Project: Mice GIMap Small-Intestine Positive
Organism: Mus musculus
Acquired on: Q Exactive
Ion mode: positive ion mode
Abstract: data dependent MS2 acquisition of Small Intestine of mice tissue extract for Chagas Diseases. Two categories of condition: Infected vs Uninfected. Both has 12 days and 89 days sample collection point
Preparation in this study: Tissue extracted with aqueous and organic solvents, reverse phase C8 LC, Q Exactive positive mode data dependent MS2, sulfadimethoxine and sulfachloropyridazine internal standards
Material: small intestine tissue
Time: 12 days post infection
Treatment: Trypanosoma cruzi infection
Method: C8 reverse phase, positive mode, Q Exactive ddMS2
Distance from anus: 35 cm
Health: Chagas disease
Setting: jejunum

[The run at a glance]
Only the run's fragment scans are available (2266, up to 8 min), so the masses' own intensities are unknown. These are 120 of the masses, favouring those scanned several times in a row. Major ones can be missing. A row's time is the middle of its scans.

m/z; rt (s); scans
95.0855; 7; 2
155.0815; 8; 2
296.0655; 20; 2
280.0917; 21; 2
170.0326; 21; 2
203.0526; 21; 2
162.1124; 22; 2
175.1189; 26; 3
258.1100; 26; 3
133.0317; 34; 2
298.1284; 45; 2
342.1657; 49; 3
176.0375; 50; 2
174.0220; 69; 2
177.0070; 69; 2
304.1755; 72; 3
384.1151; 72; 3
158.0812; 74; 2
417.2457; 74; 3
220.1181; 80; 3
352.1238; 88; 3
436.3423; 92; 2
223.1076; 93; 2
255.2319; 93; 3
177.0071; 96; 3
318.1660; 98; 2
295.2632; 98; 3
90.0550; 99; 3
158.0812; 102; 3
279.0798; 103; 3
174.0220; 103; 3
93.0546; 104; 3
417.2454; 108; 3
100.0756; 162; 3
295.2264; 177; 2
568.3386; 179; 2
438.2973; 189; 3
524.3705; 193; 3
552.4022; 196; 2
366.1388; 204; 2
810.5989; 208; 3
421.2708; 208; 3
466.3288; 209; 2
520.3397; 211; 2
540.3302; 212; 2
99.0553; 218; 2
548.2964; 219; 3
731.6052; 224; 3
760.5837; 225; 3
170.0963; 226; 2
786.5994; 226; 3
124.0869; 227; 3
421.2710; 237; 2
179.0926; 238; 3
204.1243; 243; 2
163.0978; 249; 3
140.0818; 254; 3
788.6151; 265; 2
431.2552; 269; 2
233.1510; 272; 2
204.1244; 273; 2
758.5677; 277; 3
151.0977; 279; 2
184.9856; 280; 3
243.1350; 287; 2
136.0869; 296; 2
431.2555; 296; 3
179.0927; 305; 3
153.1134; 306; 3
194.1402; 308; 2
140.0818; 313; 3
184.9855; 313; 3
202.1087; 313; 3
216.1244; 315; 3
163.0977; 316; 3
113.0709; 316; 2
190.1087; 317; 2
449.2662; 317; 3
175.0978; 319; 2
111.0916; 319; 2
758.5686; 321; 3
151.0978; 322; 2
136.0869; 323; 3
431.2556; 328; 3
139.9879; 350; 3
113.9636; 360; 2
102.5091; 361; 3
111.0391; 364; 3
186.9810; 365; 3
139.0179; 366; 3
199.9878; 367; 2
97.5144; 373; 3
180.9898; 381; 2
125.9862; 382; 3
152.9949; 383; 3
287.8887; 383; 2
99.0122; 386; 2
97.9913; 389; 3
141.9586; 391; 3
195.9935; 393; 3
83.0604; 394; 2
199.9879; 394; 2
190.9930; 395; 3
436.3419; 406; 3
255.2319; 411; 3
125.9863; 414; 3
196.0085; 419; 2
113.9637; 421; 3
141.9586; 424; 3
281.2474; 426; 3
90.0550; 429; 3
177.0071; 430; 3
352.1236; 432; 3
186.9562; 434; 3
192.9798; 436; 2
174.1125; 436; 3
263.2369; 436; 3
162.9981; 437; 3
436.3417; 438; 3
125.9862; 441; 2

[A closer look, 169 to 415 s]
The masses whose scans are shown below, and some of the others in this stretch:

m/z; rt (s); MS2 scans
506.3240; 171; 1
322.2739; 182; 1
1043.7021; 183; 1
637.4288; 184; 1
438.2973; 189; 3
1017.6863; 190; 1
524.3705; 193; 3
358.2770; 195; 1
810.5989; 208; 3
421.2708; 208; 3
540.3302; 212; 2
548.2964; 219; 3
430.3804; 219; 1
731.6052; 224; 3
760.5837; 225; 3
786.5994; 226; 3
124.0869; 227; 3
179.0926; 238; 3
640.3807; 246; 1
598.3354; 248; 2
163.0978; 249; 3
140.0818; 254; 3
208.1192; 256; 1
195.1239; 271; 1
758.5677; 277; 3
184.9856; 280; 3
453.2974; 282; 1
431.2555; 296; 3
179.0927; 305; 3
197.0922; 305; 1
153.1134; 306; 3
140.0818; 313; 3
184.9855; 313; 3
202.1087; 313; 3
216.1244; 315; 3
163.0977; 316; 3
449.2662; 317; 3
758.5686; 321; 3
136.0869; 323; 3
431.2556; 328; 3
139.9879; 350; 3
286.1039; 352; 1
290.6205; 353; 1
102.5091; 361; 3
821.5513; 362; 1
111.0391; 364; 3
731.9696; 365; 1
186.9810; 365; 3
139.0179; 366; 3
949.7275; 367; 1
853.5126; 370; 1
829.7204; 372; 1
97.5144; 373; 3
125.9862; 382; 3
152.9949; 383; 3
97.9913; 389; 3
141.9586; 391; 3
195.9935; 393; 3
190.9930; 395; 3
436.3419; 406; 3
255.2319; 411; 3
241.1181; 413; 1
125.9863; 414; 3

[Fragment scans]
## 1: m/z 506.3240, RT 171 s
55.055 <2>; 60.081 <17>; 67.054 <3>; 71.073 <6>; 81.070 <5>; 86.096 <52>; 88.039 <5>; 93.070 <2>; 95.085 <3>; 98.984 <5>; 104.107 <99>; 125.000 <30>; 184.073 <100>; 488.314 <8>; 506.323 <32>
LPC 17:2, C25H48NO7P, [M+H]+; lysophosphatidylcholine by its class-specific fragments. The chain is known only by its carbons and double bonds.
Peaks:
  m/z 60.081 C3H10N+
  m/z 81.070 C6H9+
  m/z 86.096 C5H12N+
  m/z 88.039 C3H6NO2+
  m/z 98.984 H4O4P+
  m/z 104.107 C5H14NO+
  m/z 125.000 C2H6O4P+
  m/z 184.073 C5H15NO4P+
  m/z 488.314 C25H47NO6P+ loss of H2O
  m/z 506.323 precursor

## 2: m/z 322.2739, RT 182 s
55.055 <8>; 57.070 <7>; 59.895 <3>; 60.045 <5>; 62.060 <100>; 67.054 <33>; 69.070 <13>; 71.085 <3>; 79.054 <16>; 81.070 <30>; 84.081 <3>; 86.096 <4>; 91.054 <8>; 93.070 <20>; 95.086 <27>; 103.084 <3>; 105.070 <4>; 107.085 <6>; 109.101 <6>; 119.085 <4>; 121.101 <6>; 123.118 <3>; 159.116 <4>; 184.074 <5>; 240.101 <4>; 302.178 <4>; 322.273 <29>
Lipid NAE 18:3 (C20H35NO2, [M+H]+), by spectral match. The chain is known only by its carbons and double bonds.
Peaks:
  m/z 55.055 C4H7+
  m/z 62.060 C2H8NO+
  m/z 67.054 C5H7+
  m/z 69.070 C5H9+
  m/z 79.054 C6H7+
  m/z 81.070 C6H9+
  m/z 91.054 C7H7+
  m/z 93.070 C7H9+
  m/z 95.086 C7H11+
  m/z 107.085 C8H11+
  m/z 322.273 precursor

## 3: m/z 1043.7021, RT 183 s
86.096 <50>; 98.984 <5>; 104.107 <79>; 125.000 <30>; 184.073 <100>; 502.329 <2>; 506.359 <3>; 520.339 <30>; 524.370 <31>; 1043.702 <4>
Ion formula C52H105N2O14P2+; adduct and structure open. (p = 0.99).
Peaks:
  m/z 86.096 C5H12N+
  m/z 98.984 H4O4P+
  m/z 104.107 C5H14NO+
  m/z 125.000 C2H6O4P+
  m/z 184.073 C5H15NO4P+
  m/z 1043.702 precursor

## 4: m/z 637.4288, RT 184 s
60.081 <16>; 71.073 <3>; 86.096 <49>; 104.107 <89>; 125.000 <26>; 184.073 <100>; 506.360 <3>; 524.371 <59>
Fragments with one fitting formula: 104.107 C5H14NO+, 86.096 C5H12N+, 60.081 C3H10N+. Possible markers: 104.107 (choline).

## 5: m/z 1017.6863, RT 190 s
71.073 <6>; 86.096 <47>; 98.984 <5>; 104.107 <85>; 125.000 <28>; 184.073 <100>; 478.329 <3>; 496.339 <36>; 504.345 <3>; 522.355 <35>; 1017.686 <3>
Fragments with one fitting formula: 104.107 C5H14NO+, 86.096 C5H12N+. Possible markers: 104.107 (choline).

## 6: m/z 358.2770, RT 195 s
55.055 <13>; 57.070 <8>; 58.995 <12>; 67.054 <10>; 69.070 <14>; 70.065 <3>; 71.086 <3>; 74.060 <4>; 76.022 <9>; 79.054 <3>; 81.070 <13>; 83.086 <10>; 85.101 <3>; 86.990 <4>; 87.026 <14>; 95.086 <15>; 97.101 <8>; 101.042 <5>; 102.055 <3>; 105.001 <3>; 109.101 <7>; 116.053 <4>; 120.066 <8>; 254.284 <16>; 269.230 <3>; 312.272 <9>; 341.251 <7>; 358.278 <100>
Ion C20H40NO2S+, likely [M+H]+ of C20H39NO2S; structure open. (p = 0.92). Class: Carboxylic acids and derivatives.
Candidates for C20H39NO2S [M+H]+, with the chance of each:
  CCCCCCCCCCCCCCCCC1NC(C(=O)O)CS1 (in silico), p=0.23
  something else, p=0.77
Peaks:
  m/z 55.055 C4H7+
  m/z 57.070 C4H9+
  m/z 58.995 C2H3S+
  m/z 67.054 C5H7+
  m/z 69.070 C5H9+
  m/z 70.065 C4H8N+
  m/z 71.086 C5H11+
  m/z 74.060 C3H8NO+
  m/z 76.022 C2H6NS+
  m/z 79.054 C6H7+
  m/z 81.070 C6H9+
  m/z 83.086 C6H11+
  m/z 85.101 C6H13+
  m/z 86.990 C3H3OS+
  m/z 87.026 C4H7S+
  m/z 95.086 C7H11+
  m/z 97.101 C7H13+
  m/z 101.042 C5H9S+
  m/z 102.055 C4H8NO2+
  m/z 105.001 C3H5O2S+
  m/z 109.101 C8H13+
  m/z 116.053 C5H10NS+
  m/z 254.284 C17H36N+
  m/z 269.230 C17H33S+ loss of C3H7NO2
  m/z 312.272 C19H38NS+ loss of CH2O2
  m/z 341.251 C20H37O2S+ loss of NH3
  m/z 358.278 precursor

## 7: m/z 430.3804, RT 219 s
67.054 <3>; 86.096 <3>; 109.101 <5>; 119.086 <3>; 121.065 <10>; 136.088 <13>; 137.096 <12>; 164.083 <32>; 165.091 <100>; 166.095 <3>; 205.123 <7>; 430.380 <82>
Formula candidates: C25H53NO2P+, score 0.17. Fragments with one fitting formula: 137.096 C9H13O+, 121.065 C8H9O+, 109.101 C8H13+.

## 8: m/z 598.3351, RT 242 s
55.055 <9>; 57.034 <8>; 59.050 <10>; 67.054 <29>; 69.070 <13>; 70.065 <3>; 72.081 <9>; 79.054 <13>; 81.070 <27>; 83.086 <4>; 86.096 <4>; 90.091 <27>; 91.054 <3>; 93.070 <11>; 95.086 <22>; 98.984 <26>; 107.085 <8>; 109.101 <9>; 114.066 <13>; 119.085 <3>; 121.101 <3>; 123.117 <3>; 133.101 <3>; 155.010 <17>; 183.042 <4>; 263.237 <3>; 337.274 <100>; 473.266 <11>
Formula candidates: C27H53NO11P+, score 0.69; C32H49NNaO8+, score 0.26. Top candidate: [M+H]+ of C27H52NO11P. If C27H53NO11P+: assigned ions: 473.266 C24H42O7P+, 337.274 C21H37O3+, 155.010 C3H8O5P+, 109.101 C8H13+, 107.085 C8H11+, 98.984 H4O4P+, 95.086 C7H11+, 93.070 C7H9+, 90.091 C4H12NO+, 81.070 C6H9+, 79.054 C6H7+, 72.081 C4H10N+, 69.070 C5H9+, 67.054 C5H7+, 59.050 C3H7O+, 57.034 C3H5O+, 55.055 C4H7+.

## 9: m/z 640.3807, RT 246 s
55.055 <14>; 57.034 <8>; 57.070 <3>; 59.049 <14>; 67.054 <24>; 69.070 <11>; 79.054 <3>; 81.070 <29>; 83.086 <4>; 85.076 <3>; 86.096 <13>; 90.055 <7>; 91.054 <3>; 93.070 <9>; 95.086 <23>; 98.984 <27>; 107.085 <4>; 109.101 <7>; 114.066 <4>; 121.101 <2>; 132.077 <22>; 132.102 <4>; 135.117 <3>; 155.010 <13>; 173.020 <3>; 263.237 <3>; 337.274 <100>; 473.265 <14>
Fragments with one fitting formula: 109.101 C8H13+, 95.086 C7H11+, 93.070 C7H9+, 90.055 C3H8NO2+, 86.096 C5H12N+, 81.070 C6H9+, 69.070 C5H9+, 67.054 C5H7+, 59.049 C3H7O+, 57.034 C3H5O+, 55.055 C4H7+.

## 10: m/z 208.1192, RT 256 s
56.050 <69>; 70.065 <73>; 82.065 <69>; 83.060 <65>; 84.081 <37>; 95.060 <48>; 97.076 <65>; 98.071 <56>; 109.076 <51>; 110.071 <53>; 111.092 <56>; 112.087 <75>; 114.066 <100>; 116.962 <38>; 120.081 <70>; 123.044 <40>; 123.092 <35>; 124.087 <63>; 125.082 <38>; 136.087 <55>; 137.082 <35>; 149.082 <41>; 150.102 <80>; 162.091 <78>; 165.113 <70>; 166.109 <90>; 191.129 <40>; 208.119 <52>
Ion formula C9H14N5O+; adduct and structure open. This ion alone may not settle the call. (p = 0.92).
Peaks:
  m/z 56.050 C3H6N+
  m/z 70.065 C4H8N+
  m/z 82.065 C5H8N+
  m/z 83.060 C4H7N2+
  m/z 84.081 C5H10N+
  m/z 95.060 C5H7N2+
  m/z 97.076 C5H9N2+
  m/z 98.071 C4H8N3+
  m/z 109.076 C6H9N2+ loss of C3H5N3O
  m/z 110.071 C5H8N3+ loss of C4H6N2O
  m/z 111.092 C6H11N2+ loss of C3H3N3O
  m/z 112.087 C5H10N3+ loss of C4H4N2O
  m/z 114.066 C4H8N3O+ loss of C5H6N2
  m/z 123.092 C7H11N2+ loss of C2H3N3O
  m/z 124.087 C6H10N3+ loss of C3H4N2O
  m/z 125.082 C5H9N4+ loss of C4H5NO
  m/z 136.087 C7H10N3+ loss of C2H4N2O
  m/z 137.082 C6H9N4+ loss of C3H5NO
  m/z 149.082 C7H9N4+ loss of C2H5NO
  m/z 150.102 C8H12N3+ loss of CH2N2O
  m/z 165.113 C8H13N4+ loss of HNCO
  m/z 166.109 C7H12N5+ loss of C2H2O
  m/z 208.119 precursor

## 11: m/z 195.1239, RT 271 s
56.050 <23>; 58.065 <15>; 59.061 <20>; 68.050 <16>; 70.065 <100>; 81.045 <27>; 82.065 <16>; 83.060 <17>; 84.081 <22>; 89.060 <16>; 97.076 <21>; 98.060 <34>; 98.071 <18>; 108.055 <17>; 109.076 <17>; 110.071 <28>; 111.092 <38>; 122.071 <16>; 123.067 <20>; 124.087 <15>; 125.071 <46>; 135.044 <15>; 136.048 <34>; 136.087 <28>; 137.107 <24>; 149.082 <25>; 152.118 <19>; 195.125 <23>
Ion formula C9H15N4O+; adduct and structure open. This ion alone may not settle the call. (p = 0.96).
Peaks:
  m/z 56.050 C3H6N+
  m/z 58.065 C3H8N+
  m/z 59.061 C2H7N2+
  m/z 68.050 C4H6N+
  m/z 70.065 C4H8N+
  m/z 81.045 C4H5N2+
  m/z 82.065 C5H8N+
  m/z 83.060 C4H7N2+
  m/z 84.081 C5H10N+
  m/z 97.076 C5H9N2+ loss of C4H6N2O
  m/z 98.060 C5H8NO+ loss of C4H7N3
  m/z 98.071 C4H8N3+ loss of C5H7NO
  m/z 108.055 C5H6N3+ loss of C4H9NO
  m/z 109.076 C6H9N2+ loss of C3H6N2O
  m/z 110.071 C5H8N3+ loss of C4H7NO
  m/z 111.092 C6H11N2+ loss of C3H4N2O
  m/z 122.071 C6H8N3+ loss of C3H7NO
  m/z 123.067 C5H7N4+ loss of C4H8O
  m/z 124.087 C6H10N3+ loss of C3H5NO
  m/z 125.071 C6H9N2O+ loss of C3H6N2
  m/z 136.087 C7H10N3+ loss of C2H5NO
  m/z 137.107 C8H13N2+ loss of CH2N2O
  m/z 149.082 C7H9N4+ loss of C2H6O
  m/z 152.118 C8H14N3+ loss of HNCO
  m/z 195.125 precursor

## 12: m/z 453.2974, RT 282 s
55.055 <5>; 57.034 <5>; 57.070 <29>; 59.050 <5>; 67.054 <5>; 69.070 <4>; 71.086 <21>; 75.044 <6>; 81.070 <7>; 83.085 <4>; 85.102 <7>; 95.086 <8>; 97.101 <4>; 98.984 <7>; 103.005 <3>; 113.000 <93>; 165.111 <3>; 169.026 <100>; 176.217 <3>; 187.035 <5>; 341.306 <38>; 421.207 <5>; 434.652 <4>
Ion C22H46O7P+, likely [M+H]+ of C22H45O7P; structure open. (p = 0.97).
Candidates for C22H45O7P [M+H]+, with the chance of each:
  CCCCCCCCCCCCCCCCCC(=O)OCC(O)COP(=O)(O)OC, p=0.57
  CCCCCCCCCCCCCCCCCC(=O)OC(CO)COP(=O)(O)OC (in silico), p=0.03
  something else, p=0.40
Peaks:
  m/z 55.055 C4H7+
  m/z 57.034 C3H5O+
  m/z 57.070 C4H9+
  m/z 59.050 C3H7O+
  m/z 67.054 C5H7+
  m/z 69.070 C5H9+
  m/z 71.086 C5H11+
  m/z 75.044 C3H7O2+
  m/z 81.070 C6H9+
  m/z 83.085 C6H11+
  m/z 85.102 C6H13+
  m/z 95.086 C7H11+
  m/z 98.984 H4O4P+
  m/z 113.000 CH6O4P+
  m/z 169.026 C4H10O5P+
  m/z 341.306 C21H41O3+

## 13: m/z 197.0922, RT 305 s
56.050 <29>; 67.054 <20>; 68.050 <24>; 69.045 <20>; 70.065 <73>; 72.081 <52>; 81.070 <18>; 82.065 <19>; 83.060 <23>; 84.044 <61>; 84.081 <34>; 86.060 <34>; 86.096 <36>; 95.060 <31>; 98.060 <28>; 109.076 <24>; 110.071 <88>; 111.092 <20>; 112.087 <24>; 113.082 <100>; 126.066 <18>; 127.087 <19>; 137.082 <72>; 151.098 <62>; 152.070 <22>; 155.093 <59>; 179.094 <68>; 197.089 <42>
Best ion formula, uncertain: C9H13N2O3+. This ion alone may not settle the call. (p = 0.50).
Peaks:
  m/z 56.050 C3H6N+
  m/z 67.054 C5H7+
  m/z 68.050 C4H6N+
  m/z 69.045 C3H5N2+
  m/z 70.065 C4H8N+
  m/z 72.081 C4H10N+
  m/z 81.070 C6H9+
  m/z 82.065 C5H8N+
  m/z 83.060 C4H7N2+
  m/z 84.044 C4H6NO+
  m/z 84.081 C5H10N+
  m/z 86.060 C4H8NO+
  m/z 95.060 C5H7N2+
  m/z 98.060 C5H8NO+ loss of C4H5NO2
  m/z 109.076 C6H9N2+ loss of C3H4O3
  m/z 111.092 C6H11N2+ loss of C3H2O3
  m/z 127.087 C6H11N2O+ loss of C3H2O2
  m/z 152.070 C8H10NO2+ loss of CH3NO

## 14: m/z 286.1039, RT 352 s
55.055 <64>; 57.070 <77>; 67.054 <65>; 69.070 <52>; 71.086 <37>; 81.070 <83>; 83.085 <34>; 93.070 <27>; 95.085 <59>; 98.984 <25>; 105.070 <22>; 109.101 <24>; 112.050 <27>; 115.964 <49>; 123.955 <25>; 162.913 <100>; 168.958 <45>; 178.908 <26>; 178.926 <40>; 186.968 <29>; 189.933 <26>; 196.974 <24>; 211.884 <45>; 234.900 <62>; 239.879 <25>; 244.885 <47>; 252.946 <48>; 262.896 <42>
Fragments with one fitting formula: 112.050 C4H6N3O+, 109.101 C8H13+, 105.070 C8H9+, 95.085 C7H11+, 93.070 C7H9+, 83.085 C6H11+, 81.070 C6H9+, 71.086 C5H11+, 69.070 C5H9+, 67.054 C5H7+, 57.070 C4H9+, 55.055 C4H7+.

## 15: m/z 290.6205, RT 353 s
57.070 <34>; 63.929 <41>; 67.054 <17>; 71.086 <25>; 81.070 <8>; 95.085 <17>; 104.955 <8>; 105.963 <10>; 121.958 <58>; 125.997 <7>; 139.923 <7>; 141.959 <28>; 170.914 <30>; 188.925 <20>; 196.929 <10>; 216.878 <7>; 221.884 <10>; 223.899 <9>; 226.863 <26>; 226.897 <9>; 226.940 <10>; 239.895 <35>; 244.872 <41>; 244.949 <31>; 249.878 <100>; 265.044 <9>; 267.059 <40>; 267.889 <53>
Likely inorganic or metal-containing ion. (p = 0.80)

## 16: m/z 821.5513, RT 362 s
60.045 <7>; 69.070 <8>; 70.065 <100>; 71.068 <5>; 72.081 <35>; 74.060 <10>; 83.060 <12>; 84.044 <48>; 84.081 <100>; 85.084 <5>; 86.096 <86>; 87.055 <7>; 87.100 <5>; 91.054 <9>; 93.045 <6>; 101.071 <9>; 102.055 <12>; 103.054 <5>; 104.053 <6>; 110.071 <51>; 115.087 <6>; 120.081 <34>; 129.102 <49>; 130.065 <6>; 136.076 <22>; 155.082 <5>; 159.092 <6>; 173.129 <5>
Fragments with one fitting formula: 173.129 C8H17N2O2+, 159.092 C10H11N2+, 136.076 C8H10NO+, 130.065 C9H8N+, 129.102 C6H13N2O+, 120.081 C8H10N+, 115.087 C5H11N2O+, 110.071 C5H8N3+, 103.054 C8H7+, 102.055 C4H8NO2+, 101.071 C4H9N2O+, 93.045 C5H5N2+, 91.054 C7H7+, 87.055 C3H7N2O+, 86.096 C5H12N+, 84.081 C5H10N+, 84.044 C4H6NO+, 83.060 C4H7N2+, 74.060 C3H8NO+, 72.081 C4H10N+, 70.065 C4H8N+, 69.070 C5H9+, 60.045 C2H6NO+. Possible markers: 136.076 (tyrosine immonium), 120.081 (phenylalanine immonium), 110.071 (histidine immonium).

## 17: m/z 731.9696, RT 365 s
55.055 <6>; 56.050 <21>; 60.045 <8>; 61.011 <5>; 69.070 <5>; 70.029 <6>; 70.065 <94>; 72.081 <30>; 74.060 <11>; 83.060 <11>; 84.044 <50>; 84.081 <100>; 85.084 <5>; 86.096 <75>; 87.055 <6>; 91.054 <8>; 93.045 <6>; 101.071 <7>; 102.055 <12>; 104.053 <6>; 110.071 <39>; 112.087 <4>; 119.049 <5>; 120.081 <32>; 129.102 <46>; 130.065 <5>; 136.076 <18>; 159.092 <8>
Fragments with one fitting formula: 159.092 C10H11N2+, 136.076 C8H10NO+, 130.065 C9H8N+, 129.102 C6H13N2O+, 120.081 C8H10N+, 110.071 C5H8N3+, 102.055 C4H8NO2+, 101.071 C4H9N2O+, 93.045 C5H5N2+, 91.054 C7H7+, 87.055 C3H7N2O+, 86.096 C5H12N+, 84.081 C5H10N+, 84.044 C4H6NO+, 83.060 C4H7N2+, 74.060 C3H8NO+, 72.081 C4H10N+, 70.065 C4H8N+, 70.029 C3H4NO+, 69.070 C5H9+, 60.045 C2H6NO+, 56.050 C3H6N+, 55.055 C4H7+. Possible markers: 136.076 (tyrosine immonium), 120.081 (phenylalanine immonium), 110.071 (histidine immonium).

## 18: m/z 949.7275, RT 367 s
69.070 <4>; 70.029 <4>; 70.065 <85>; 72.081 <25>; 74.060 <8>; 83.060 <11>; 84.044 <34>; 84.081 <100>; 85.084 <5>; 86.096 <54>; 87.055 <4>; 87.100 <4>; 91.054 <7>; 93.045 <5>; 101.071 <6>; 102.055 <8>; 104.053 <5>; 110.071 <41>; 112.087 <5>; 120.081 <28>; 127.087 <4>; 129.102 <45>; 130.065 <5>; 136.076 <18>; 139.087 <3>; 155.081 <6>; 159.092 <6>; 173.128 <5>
Fragments with one fitting formula: 173.128 C8H17N2O2+, 159.092 C10H11N2+, 136.076 C8H10NO+, 129.102 C6H13N2O+, 120.081 C8H10N+, 110.071 C5H8N3+, 102.055 C4H8NO2+, 101.071 C4H9N2O+, 91.054 C7H7+, 86.096 C5H12N+, 84.081 C5H10N+, 84.044 C4H6NO+, 83.060 C4H7N2+, 74.060 C3H8NO+, 72.081 C4H10N+, 70.065 C4H8N+. Possible markers: 136.076 (tyrosine immonium), 120.081 (phenylalanine immonium), 110.071 (histidine immonium).

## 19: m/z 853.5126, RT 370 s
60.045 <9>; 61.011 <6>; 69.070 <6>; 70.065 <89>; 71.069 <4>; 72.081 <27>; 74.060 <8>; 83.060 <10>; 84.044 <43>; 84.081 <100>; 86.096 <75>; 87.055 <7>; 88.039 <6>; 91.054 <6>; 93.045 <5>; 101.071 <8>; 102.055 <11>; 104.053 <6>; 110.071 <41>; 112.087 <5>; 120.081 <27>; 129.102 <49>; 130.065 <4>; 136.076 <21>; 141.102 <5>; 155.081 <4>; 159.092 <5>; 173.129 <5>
Fragments with one fitting formula: 173.129 C8H17N2O2+, 136.076 C8H10NO+, 129.102 C6H13N2O+, 120.081 C8H10N+, 110.071 C5H8N3+, 102.055 C4H8NO2+, 101.071 C4H9N2O+, 91.054 C7H7+, 88.039 C3H6NO2+, 87.055 C3H7N2O+, 86.096 C5H12N+, 84.081 C5H10N+, 84.044 C4H6NO+, 83.060 C4H7N2+, 74.060 C3H8NO+, 72.081 C4H10N+, 70.065 C4H8N+, 69.070 C5H9+, 60.045 C2H6NO+. Possible markers: 136.076 (tyrosine immonium), 120.081 (phenylalanine immonium), 110.071 (histidine immonium).

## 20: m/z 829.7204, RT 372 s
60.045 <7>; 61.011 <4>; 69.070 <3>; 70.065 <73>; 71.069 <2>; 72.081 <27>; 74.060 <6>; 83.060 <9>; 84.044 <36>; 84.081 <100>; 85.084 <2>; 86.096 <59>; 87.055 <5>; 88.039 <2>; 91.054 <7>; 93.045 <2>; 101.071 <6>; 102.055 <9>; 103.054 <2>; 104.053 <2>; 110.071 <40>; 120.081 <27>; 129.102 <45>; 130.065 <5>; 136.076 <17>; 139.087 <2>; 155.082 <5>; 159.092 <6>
Fragments with one fitting formula: 159.092 C10H11N2+, 155.082 C7H11N2O2+, 136.076 C8H10NO+, 129.102 C6H13N2O+, 120.081 C8H10N+, 110.071 C5H8N3+, 102.055 C4H8NO2+, 101.071 C4H9N2O+, 91.054 C7H7+, 87.055 C3H7N2O+, 86.096 C5H12N+, 84.081 C5H10N+, 84.044 C4H6NO+, 83.060 C4H7N2+, 74.060 C3H8NO+, 72.081 C4H10N+, 70.065 C4H8N+, 60.045 C2H6NO+. Possible markers: 136.076 (tyrosine immonium), 120.081 (phenylalanine immonium), 110.071 (histidine immonium).

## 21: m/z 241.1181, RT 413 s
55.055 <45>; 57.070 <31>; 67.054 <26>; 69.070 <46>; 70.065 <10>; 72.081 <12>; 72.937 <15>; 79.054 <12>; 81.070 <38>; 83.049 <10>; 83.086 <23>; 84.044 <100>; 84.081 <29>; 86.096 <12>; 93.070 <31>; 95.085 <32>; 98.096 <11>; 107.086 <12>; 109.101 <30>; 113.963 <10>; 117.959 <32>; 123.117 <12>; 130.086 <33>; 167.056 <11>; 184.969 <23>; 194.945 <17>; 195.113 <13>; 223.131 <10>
Ion formula C11H17N2O4+; adduct and structure open. (p = 0.99).
Peaks:
  m/z 55.055 C4H7+
  m/z 57.070 C4H9+
  m/z 67.054 C5H7+
  m/z 69.070 C5H9+
  m/z 70.065 C4H8N+
  m/z 72.081 C4H10N+
  m/z 79.054 C6H7+
  m/z 81.070 C6H9+
  m/z 83.049 C5H7O+
  m/z 83.086 C6H11+
  m/z 84.044 C4H6NO+
  m/z 84.081 C5H10N+
  m/z 86.096 C5H12N+
  m/z 93.070 C7H9+
  m/z 95.085 C7H11+
  m/z 98.096 C6H12N+
  m/z 107.086 C8H11+
  m/z 109.101 C8H13+
  m/z 123.117 C9H15+
  m/z 130.086 C6H12NO2+
  m/z 195.113 C10H15N2O2+ loss of CH2O2

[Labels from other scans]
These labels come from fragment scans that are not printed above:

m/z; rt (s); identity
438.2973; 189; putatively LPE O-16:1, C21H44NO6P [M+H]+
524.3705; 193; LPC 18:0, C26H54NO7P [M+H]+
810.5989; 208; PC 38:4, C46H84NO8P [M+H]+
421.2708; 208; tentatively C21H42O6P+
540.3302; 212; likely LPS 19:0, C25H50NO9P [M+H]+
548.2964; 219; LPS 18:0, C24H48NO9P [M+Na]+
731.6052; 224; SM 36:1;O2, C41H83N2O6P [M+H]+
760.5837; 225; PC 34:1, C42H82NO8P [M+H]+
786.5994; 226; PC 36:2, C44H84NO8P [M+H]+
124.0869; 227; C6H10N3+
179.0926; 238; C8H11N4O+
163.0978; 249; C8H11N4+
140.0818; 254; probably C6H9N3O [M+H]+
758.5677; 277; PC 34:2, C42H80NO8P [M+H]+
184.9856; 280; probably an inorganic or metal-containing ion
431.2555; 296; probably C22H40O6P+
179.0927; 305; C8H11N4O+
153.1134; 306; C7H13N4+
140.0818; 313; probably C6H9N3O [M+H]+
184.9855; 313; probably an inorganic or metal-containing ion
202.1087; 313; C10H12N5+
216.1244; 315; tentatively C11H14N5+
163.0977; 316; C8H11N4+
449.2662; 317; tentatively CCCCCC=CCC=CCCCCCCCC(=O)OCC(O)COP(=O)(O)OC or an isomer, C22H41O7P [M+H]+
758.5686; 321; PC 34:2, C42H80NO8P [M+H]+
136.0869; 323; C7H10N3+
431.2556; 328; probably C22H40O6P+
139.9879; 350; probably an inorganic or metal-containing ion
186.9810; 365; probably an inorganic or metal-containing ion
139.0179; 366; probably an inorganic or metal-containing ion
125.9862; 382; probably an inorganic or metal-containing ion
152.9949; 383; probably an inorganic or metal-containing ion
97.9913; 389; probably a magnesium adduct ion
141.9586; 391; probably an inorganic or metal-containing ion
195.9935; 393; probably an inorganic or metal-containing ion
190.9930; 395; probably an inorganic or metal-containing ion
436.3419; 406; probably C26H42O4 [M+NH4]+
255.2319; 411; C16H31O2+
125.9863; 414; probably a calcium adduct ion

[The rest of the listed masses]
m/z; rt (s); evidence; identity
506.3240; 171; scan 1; LPC 17:2, C25H48NO7P [M+H]+
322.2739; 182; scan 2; putatively NAE 18:3, C20H35NO2 [M+H]+
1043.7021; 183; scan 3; C52H105N2O14P2+
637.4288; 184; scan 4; unassigned
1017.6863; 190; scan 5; unassigned
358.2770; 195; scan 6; probably C20H39NO2S [M+H]+
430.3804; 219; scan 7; unassigned
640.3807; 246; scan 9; unassigned
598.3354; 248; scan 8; unassigned
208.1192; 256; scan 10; probably C9H14N5O+
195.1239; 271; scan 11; probably C9H15N4O+
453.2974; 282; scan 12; probably C22H45O7P [M+H]+
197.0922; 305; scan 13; tentatively C9H13N2O3+
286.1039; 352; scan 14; unassigned
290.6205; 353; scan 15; probably an inorganic or metal-containing ion
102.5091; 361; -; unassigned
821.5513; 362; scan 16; unassigned
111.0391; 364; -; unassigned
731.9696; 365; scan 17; unassigned
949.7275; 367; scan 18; unassigned
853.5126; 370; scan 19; unassigned
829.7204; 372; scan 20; unassigned
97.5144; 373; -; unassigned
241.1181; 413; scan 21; C11H17N2O4+